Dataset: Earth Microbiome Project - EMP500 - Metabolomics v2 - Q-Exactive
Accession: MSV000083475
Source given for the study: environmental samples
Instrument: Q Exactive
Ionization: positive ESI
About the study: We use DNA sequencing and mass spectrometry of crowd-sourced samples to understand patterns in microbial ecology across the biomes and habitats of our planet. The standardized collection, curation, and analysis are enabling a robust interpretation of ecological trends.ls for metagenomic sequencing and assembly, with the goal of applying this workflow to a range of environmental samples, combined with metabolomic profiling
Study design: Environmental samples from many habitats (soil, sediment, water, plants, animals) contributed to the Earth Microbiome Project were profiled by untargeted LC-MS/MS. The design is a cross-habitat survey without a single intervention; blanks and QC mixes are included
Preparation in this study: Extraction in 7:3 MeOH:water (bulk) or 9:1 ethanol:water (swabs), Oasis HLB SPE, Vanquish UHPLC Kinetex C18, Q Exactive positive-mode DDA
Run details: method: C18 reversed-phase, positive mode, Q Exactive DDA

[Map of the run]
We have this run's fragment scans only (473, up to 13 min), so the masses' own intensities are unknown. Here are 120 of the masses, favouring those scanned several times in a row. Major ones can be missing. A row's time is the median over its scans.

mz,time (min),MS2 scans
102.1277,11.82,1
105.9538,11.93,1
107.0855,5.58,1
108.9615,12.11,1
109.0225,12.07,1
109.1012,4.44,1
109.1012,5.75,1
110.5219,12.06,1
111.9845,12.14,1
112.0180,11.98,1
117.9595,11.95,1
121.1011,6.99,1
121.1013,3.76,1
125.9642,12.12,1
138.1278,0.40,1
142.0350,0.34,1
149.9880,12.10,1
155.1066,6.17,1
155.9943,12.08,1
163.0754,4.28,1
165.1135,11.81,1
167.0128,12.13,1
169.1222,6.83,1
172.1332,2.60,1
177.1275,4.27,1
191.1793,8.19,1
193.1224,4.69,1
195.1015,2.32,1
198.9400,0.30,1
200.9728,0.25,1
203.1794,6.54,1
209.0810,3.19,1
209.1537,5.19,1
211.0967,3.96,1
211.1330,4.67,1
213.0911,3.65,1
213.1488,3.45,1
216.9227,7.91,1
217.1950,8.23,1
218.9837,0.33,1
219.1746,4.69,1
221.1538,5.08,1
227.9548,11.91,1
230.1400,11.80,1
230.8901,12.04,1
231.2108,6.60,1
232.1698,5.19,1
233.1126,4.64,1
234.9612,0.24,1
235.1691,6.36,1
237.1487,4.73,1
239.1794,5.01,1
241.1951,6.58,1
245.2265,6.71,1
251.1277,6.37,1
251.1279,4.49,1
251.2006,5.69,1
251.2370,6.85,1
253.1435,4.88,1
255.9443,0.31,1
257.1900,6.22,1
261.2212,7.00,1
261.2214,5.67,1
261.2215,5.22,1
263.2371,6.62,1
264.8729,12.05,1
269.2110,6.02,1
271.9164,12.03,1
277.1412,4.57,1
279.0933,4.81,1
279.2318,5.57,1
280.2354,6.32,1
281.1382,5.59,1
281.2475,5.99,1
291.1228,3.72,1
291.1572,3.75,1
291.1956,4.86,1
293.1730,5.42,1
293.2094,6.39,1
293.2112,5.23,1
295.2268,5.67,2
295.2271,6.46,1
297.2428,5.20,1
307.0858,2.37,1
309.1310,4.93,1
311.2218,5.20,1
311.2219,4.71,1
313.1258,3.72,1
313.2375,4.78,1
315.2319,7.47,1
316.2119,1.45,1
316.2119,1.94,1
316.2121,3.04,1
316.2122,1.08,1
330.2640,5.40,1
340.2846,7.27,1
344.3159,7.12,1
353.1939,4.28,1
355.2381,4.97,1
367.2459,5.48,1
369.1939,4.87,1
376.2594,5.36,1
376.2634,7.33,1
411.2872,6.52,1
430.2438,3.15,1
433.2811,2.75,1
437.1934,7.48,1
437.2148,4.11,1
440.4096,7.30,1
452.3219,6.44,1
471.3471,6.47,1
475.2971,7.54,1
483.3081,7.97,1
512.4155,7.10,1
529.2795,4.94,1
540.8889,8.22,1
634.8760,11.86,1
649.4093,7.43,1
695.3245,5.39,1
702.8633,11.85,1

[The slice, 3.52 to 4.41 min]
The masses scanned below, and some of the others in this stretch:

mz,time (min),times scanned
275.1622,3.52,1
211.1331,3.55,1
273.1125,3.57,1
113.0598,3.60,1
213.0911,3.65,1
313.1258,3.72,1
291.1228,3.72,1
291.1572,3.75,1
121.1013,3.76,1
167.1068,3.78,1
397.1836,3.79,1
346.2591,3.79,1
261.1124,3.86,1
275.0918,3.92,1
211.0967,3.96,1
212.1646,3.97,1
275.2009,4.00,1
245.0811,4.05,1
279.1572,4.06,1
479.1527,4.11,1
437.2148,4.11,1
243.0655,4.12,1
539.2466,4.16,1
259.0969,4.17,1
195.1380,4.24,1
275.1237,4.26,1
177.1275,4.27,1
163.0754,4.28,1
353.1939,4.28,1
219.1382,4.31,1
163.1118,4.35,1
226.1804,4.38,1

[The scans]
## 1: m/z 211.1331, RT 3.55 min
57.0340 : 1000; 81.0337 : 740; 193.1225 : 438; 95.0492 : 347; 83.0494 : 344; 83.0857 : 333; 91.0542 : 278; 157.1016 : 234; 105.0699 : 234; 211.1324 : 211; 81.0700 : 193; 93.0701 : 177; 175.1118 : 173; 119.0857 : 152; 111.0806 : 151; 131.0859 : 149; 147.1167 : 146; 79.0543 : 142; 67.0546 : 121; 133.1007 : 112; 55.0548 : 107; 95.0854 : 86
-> Composition C12H19O3+; not identified further.
Fragment ions: 55.0548 C4H7+; 57.0340 C3H5O+; 67.0546 C5H7+; 79.0543 C6H7+; 81.0337 C5H5O+; 81.0700 C6H9+; 83.0494 C5H7O+; 83.0857 C6H11+; 91.0542 C7H7+; 93.0701 C7H9+; 95.0492 C6H7O+; 95.0854 C7H11+; 105.0699 C8H9+; 111.0806 C7H11O+; 119.0857 C9H11+; 131.0859 C10H11+; 133.1007 C10H13+; 147.1167 C11H15+; 157.1016 C12H13+; 175.1118 C12H15O+; 193.1225 C12H17O2+; 211.1324 precursor
Structure candidates for C12H18O3 [M+H]+, most likely first: 2-furan-octanoic acid, O=C(O)CCCCCCCc1ccco1: 0.34; other: 0.66

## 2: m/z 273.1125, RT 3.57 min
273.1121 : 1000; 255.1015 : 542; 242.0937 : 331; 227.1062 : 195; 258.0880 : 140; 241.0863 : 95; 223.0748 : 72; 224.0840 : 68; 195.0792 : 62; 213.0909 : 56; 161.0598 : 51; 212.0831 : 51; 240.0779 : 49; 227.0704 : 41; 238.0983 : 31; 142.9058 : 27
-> Ion C16H17O4+, likely [M+H]+ of C16H16O4; structure open.
Fragment ions: 161.0598 C10H9O2+; 213.0909 C14H13O2+; 223.0748 C15H11O2+; 224.0840 C15H12O2+•; 227.0704 C14H11O3+; 227.1062 C15H15O2+; 241.0863 C15H13O3+; 242.0937 C15H14O3+•; 255.1015 C16H15O3+; 258.0880 C15H14O4+•; 273.1121 precursor

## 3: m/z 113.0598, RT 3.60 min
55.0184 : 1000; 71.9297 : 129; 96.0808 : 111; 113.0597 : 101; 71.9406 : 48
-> Composition C6H9O2+; not identified further.
Fragment ions: 55.0184 C3H3O+; 113.0597 precursor

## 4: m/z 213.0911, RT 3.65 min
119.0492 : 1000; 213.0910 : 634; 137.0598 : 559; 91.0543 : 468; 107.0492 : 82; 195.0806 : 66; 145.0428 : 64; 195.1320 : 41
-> Composition C14H13O2+; not identified further.
Fragment ions: 91.0543 C7H7+; 107.0492 C7H7O+; 119.0492 C8H7O+; 137.0598 C8H9O2+; 195.0806 C14H11O+; 213.0910 precursor

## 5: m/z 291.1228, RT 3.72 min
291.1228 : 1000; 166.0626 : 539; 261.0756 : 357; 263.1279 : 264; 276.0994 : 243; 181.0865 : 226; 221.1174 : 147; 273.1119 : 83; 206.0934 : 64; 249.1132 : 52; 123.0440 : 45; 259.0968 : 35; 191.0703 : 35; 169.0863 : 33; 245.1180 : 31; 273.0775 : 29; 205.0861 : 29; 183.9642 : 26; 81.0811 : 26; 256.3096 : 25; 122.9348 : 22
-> Composition C16H19O5+; not identified further.
Fragment ions: 123.0440 C7H7O2+; 166.0626 C9H10O3+•; 169.0863 C9H13O3+; 181.0865 C10H13O3+; 191.0703 C11H11O3+; 205.0861 C12H13O3+; 206.0934 C12H14O3+•; 221.1174 C13H17O3+; 245.1180 C15H17O3+; 259.0968 C15H15O4+; 261.0756 C14H13O5+; 263.1279 C15H19O4+; 273.1119 C16H17O4+; 276.0994 C15H16O5+•; 291.1228 precursor
Structure candidates for C16H18O5 [M+H]+, most likely first: COc1cc(OC)c(OC)cc1C=CC1(C)C=CC(=O)O1: 0.14; COc1ccc(C=CC2(C)C=CC(=O)O2)c(OC)c1OC: 0.10; COc1cc(OC)c(C=CC2(C)C=CC(=O)O2)c(OC)c1: 0.06; COc1cc(C=CC2CC(=O)C=CO2)cc(OC)c1OC: 0.05; COc1cc(OC)c(OC)cc1C=CC1CC=CC(=O)O1: 0.04; other: 0.61

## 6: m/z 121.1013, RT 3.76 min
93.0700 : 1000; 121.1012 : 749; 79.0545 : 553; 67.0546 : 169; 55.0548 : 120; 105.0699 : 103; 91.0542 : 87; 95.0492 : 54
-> Composition C9H13+; not identified further.
Fragment ions: 55.0548 C4H7+; 67.0546 C5H7+; 79.0545 C6H7+; 91.0542 C7H7+; 93.0700 C7H9+; 105.0699 C8H9+; 121.1012 precursor

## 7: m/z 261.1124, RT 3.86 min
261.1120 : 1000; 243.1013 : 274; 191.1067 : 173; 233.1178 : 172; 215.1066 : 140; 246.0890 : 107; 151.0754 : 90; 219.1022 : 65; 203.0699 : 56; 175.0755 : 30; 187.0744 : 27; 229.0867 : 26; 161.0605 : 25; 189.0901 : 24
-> Composition C15H17O4+; not identified further.
Fragment ions: 151.0754 C9H11O2+; 161.0605 C10H9O2+; 175.0755 C11H11O2+; 187.0744 C12H11O2+; 189.0901 C12H13O2+; 191.1067 C12H15O2+; 203.0699 C12H11O3+; 215.1066 C14H15O2+; 219.1022 C13H15O3+; 229.0867 C14H13O3+; 233.1178 C14H17O3+; 243.1013 C15H15O3+; 246.0890 C14H14O4+•; 261.1120 precursor

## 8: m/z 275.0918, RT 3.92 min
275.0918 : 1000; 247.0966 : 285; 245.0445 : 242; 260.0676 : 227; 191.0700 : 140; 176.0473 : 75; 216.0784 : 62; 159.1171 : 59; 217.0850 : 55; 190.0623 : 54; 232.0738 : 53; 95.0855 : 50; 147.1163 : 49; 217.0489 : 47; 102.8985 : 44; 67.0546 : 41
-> Composition C15H15O5+; not identified further.
Fragment ions: 67.0546 C5H7+; 95.0855 C7H11+; 159.1171 C12H15+; 176.0473 C10H8O3+•; 190.0623 C11H10O3+•; 191.0700 C11H11O3+; 216.0784 C13H12O3+•; 217.0489 C12H9O4+; 232.0738 C13H12O4+•; 245.0445 C13H9O5+; 247.0966 C14H15O4+; 260.0676 C14H12O5+•; 275.0918 precursor

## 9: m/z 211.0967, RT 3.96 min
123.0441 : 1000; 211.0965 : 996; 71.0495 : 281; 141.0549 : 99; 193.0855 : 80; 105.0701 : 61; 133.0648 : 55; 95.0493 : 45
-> Composition C11H15O4+; not identified further.
Fragment ions: 71.0495 C4H7O+; 95.0493 C6H7O+; 105.0701 C8H9+; 123.0441 C7H7O2+; 133.0648 C9H9O+; 141.0549 C7H9O3+; 193.0855 C11H13O3+; 211.0965 precursor

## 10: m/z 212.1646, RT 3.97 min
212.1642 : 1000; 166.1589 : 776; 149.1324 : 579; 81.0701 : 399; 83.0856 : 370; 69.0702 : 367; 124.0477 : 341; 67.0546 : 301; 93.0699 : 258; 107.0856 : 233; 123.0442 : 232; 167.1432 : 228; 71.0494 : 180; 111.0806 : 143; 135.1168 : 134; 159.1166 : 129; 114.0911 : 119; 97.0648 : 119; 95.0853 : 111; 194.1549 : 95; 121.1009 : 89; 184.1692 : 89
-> Composition C12H22NO2+; not identified further.
Fragment ions: 67.0546 C5H7+; 69.0702 C5H9+; 71.0494 C4H7O+; 81.0701 C6H9+; 83.0856 C6H11+; 93.0699 C7H9+; 95.0853 C7H11+; 97.0648 C6H9O+; 107.0856 C8H11+; 111.0806 C7H11O+; 114.0911 C6H12NO+; 121.1009 C9H13+; 135.1168 C10H15+; 149.1324 C11H17+; 159.1166 C12H15+; 166.1589 C11H20N+; 167.1432 C11H19O+; 184.1692 C11H22NO+; 194.1549 C12H20NO+; 212.1642 precursor

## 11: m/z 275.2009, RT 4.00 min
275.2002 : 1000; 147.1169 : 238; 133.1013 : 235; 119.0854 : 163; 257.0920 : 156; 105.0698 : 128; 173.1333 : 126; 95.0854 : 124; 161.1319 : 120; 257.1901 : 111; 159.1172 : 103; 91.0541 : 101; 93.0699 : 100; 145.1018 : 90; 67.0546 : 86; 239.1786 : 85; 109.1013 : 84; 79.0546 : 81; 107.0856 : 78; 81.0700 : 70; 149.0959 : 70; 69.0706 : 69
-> Composition C18H27O2+; not identified further. Class: Fatty Acyls.
Fragment ions: 67.0546 C5H7+; 69.0706 C5H9+; 79.0546 C6H7+; 81.0700 C6H9+; 91.0541 C7H7+; 93.0699 C7H9+; 95.0854 C7H11+; 105.0698 C8H9+; 107.0856 C8H11+; 109.1013 C8H13+; 119.0854 C9H11+; 133.1013 C10H13+; 145.1018 C11H13+; 147.1169 C11H15+; 149.0959 C10H13O+; 159.1172 C12H15+; 161.1319 C12H17+; 173.1333 C13H17+; 239.1786 C18H23+; 257.1901 C18H25O+; 275.2002 precursor

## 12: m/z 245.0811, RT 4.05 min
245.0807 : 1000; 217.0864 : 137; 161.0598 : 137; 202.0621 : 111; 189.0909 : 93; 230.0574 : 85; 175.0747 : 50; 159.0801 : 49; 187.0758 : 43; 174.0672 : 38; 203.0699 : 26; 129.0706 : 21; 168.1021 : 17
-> Composition C14H13O4+; not identified further.
Fragment ions: 129.0706 C10H9+; 159.0801 C11H11O+; 161.0598 C10H9O2+; 174.0672 C11H10O2+•; 175.0747 C11H11O2+; 187.0758 C12H11O2+; 189.0909 C12H13O2+; 202.0621 C12H10O3+•; 203.0699 C12H11O3+; 217.0864 C13H13O3+; 230.0574 C13H10O4+•; 245.0807 precursor

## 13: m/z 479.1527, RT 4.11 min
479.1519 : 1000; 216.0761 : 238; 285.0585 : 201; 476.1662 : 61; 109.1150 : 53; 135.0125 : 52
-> Composition C21H28NaO11+; not identified further.
Fragment ions: 216.0761 C11H13NaO3+•; 285.0585 C10H14NaO8+; 479.1519 precursor

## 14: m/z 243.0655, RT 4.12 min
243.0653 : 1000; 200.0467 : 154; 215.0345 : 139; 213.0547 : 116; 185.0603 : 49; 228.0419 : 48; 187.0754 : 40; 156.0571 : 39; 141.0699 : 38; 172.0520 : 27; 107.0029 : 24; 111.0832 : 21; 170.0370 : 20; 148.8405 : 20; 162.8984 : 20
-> Composition C14H11O4+; not identified further.
Fragment ions: 141.0699 C11H9+; 156.0571 C11H8O+•; 170.0370 C11H6O2+•; 172.0520 C11H8O2+•; 185.0603 C12H9O2+; 187.0754 C12H11O2+; 200.0467 C12H8O3+•; 213.0547 C13H9O3+; 215.0345 C12H7O4+; 228.0419 C13H8O4+•; 243.0653 precursor

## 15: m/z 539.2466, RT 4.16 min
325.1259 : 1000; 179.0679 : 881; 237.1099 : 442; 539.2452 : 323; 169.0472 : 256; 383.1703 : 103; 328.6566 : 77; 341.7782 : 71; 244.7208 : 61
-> Tentative formulas, best first: C25H40NaO11+, score 0.60. Top candidate: [M+Na]+ of C25H40O11. If C25H40NaO11+: assigned product ions: 383.1703 C19H27O8+, 325.1259 C14H22NaO7+, 237.1099 C11H18NaO4+, 179.0679 C8H12NaO3+, 169.0472 C6H10NaO4+.

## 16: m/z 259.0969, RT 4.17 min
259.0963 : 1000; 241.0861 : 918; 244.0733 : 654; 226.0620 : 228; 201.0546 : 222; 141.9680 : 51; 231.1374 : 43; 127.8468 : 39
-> Ion C15H15O4+, likely [M+H]+ of C15H14O4; structure open.
Fragment ions: 201.0546 C12H9O3+; 226.0620 C14H10O3+•; 241.0861 C15H13O3+; 244.0733 C14H12O4+•; 259.0963 precursor
Structure candidates for C15H14O4 [M+H]+, most likely first: Cc1cc(=O)c2cc3cc(C(C)(C)O)oc3cc2o1 (in silico): 0.06; 6-acetyl-5-methoxy-2,7-dimethylnaphthalene-1,4-dione, COc1c(C(C)=O)c(C)cc2c1C(=O)C=C(C)C2=O: 0.06; Isorhapontigenin, COc1cc(C=Cc2cc(O)cc(O)c2)ccc1O: 0.04; other: 0.84

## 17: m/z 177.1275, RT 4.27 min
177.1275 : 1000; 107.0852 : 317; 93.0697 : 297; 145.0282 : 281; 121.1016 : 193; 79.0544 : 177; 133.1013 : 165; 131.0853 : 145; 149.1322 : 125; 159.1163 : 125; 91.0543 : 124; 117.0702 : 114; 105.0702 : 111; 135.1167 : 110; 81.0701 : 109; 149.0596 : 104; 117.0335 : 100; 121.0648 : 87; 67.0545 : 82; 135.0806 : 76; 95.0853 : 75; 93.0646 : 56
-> Composition C12H17O+; not identified further.
Fragment ions: 67.0545 C5H7+; 79.0544 C6H7+; 81.0701 C6H9+; 91.0543 C7H7+; 93.0697 C7H9+; 95.0853 C7H11+; 105.0702 C8H9+; 107.0852 C8H11+; 117.0702 C9H9+; 121.0648 C8H9O+; 121.1016 C9H13+; 131.0853 C10H11+; 133.1013 C10H13+; 135.0806 C9H11O+; 135.1167 C10H15+; 149.1322 C11H17+; 159.1163 C12H15+; 177.1275 precursor

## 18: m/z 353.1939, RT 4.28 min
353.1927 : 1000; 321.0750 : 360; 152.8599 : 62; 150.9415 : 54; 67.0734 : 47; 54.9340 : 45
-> Tentative composition C17H30NaO6+. This ion alone may not settle the call.

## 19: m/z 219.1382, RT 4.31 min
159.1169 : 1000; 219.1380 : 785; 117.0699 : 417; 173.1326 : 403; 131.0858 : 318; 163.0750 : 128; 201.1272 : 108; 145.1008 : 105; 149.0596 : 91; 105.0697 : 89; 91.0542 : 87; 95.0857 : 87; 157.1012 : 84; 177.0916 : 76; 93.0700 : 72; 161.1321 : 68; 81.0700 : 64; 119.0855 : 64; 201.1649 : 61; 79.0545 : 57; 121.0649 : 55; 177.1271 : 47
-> Composition C14H19O2+; not identified further.
Fragment ions: 79.0545 C6H7+; 81.0700 C6H9+; 91.0542 C7H7+; 93.0700 C7H9+; 95.0857 C7H11+; 105.0697 C8H9+; 117.0699 C9H9+; 119.0855 C9H11+; 121.0649 C8H9O+; 131.0858 C10H11+; 145.1008 C11H13+; 149.0596 C9H9O2+; 157.1012 C12H13+; 159.1169 C12H15+; 161.1321 C12H17+; 163.0750 C10H11O2+; 173.1326 C13H17+; 177.0916 C11H13O2+; 177.1271 C12H17O+; 201.1272 C14H17O+; 219.1380 precursor

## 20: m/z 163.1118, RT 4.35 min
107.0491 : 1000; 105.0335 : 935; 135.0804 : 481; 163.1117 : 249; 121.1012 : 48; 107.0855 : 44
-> Composition C11H15O+; not identified further.
Fragment ions: 105.0335 C7H5O+; 107.0491 C7H7O+; 107.0855 C8H11+; 121.1012 C9H13+; 135.0804 C9H11O+; 163.1117 precursor

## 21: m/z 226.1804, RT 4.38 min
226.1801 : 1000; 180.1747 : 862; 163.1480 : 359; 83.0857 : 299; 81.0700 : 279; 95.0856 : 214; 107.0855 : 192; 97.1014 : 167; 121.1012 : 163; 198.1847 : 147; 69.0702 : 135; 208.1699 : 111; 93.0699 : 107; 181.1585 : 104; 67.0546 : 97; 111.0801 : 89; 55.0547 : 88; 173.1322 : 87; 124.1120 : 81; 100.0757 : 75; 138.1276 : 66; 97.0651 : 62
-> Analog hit: FA 13:1;O2 | [M+H-H2O]+ | delta -0.9840 | +HN -O. That gives C13H24NO2+. Likely change: O replaced by NH (such as acid to amide). The formula is firmer than the structure.
Fragment ions: 55.0547 C4H7+; 67.0546 C5H7+; 69.0702 C5H9+; 81.0700 C6H9+; 83.0857 C6H11+; 93.0699 C7H9+; 95.0856 C7H11+; 97.0651 C6H9O+; 97.1014 C7H13+; 100.0757 C5H10NO+; 107.0855 C8H11+; 111.0801 C7H11O+; 121.1012 C9H13+; 124.1120 C8H14N+; 138.1276 C9H16N+; 163.1480 C12H19+; 180.1747 C12H22N+; 181.1585 C12H21O+; 226.1801 precursor

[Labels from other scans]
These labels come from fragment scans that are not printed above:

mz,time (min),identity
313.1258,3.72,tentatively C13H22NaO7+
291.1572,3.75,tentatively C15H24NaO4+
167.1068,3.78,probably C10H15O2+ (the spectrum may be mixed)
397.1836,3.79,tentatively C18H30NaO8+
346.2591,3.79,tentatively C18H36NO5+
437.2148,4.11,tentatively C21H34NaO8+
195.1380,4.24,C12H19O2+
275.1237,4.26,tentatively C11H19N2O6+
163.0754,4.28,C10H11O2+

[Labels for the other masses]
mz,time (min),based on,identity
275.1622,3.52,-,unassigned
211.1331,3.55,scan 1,C12H19O3+
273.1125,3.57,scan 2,probably C16H16O4 [M+H]+
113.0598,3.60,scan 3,C6H9O2+
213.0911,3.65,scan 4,C14H13O2+
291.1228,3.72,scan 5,C16H19O5+
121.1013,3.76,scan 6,C9H13+
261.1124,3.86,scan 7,C15H17O4+
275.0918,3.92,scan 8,C15H15O5+
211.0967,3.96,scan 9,C11H15O4+
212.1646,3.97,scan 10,C12H22NO2+
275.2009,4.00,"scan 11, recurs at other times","C18H27O2+ (perhaps background, or a peak's tail)"
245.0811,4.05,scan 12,C14H13O4+
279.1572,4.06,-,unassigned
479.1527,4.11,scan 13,C21H28NaO11+
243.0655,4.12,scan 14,C14H11O4+
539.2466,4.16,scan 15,unassigned
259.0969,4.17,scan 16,probably C15H14O4 [M+H]+
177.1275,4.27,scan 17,C12H17O+
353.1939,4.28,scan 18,tentatively C17H30NaO6+
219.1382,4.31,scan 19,C14H19O2+
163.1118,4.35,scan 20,C11H15O+
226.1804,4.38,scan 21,C13H24NO2+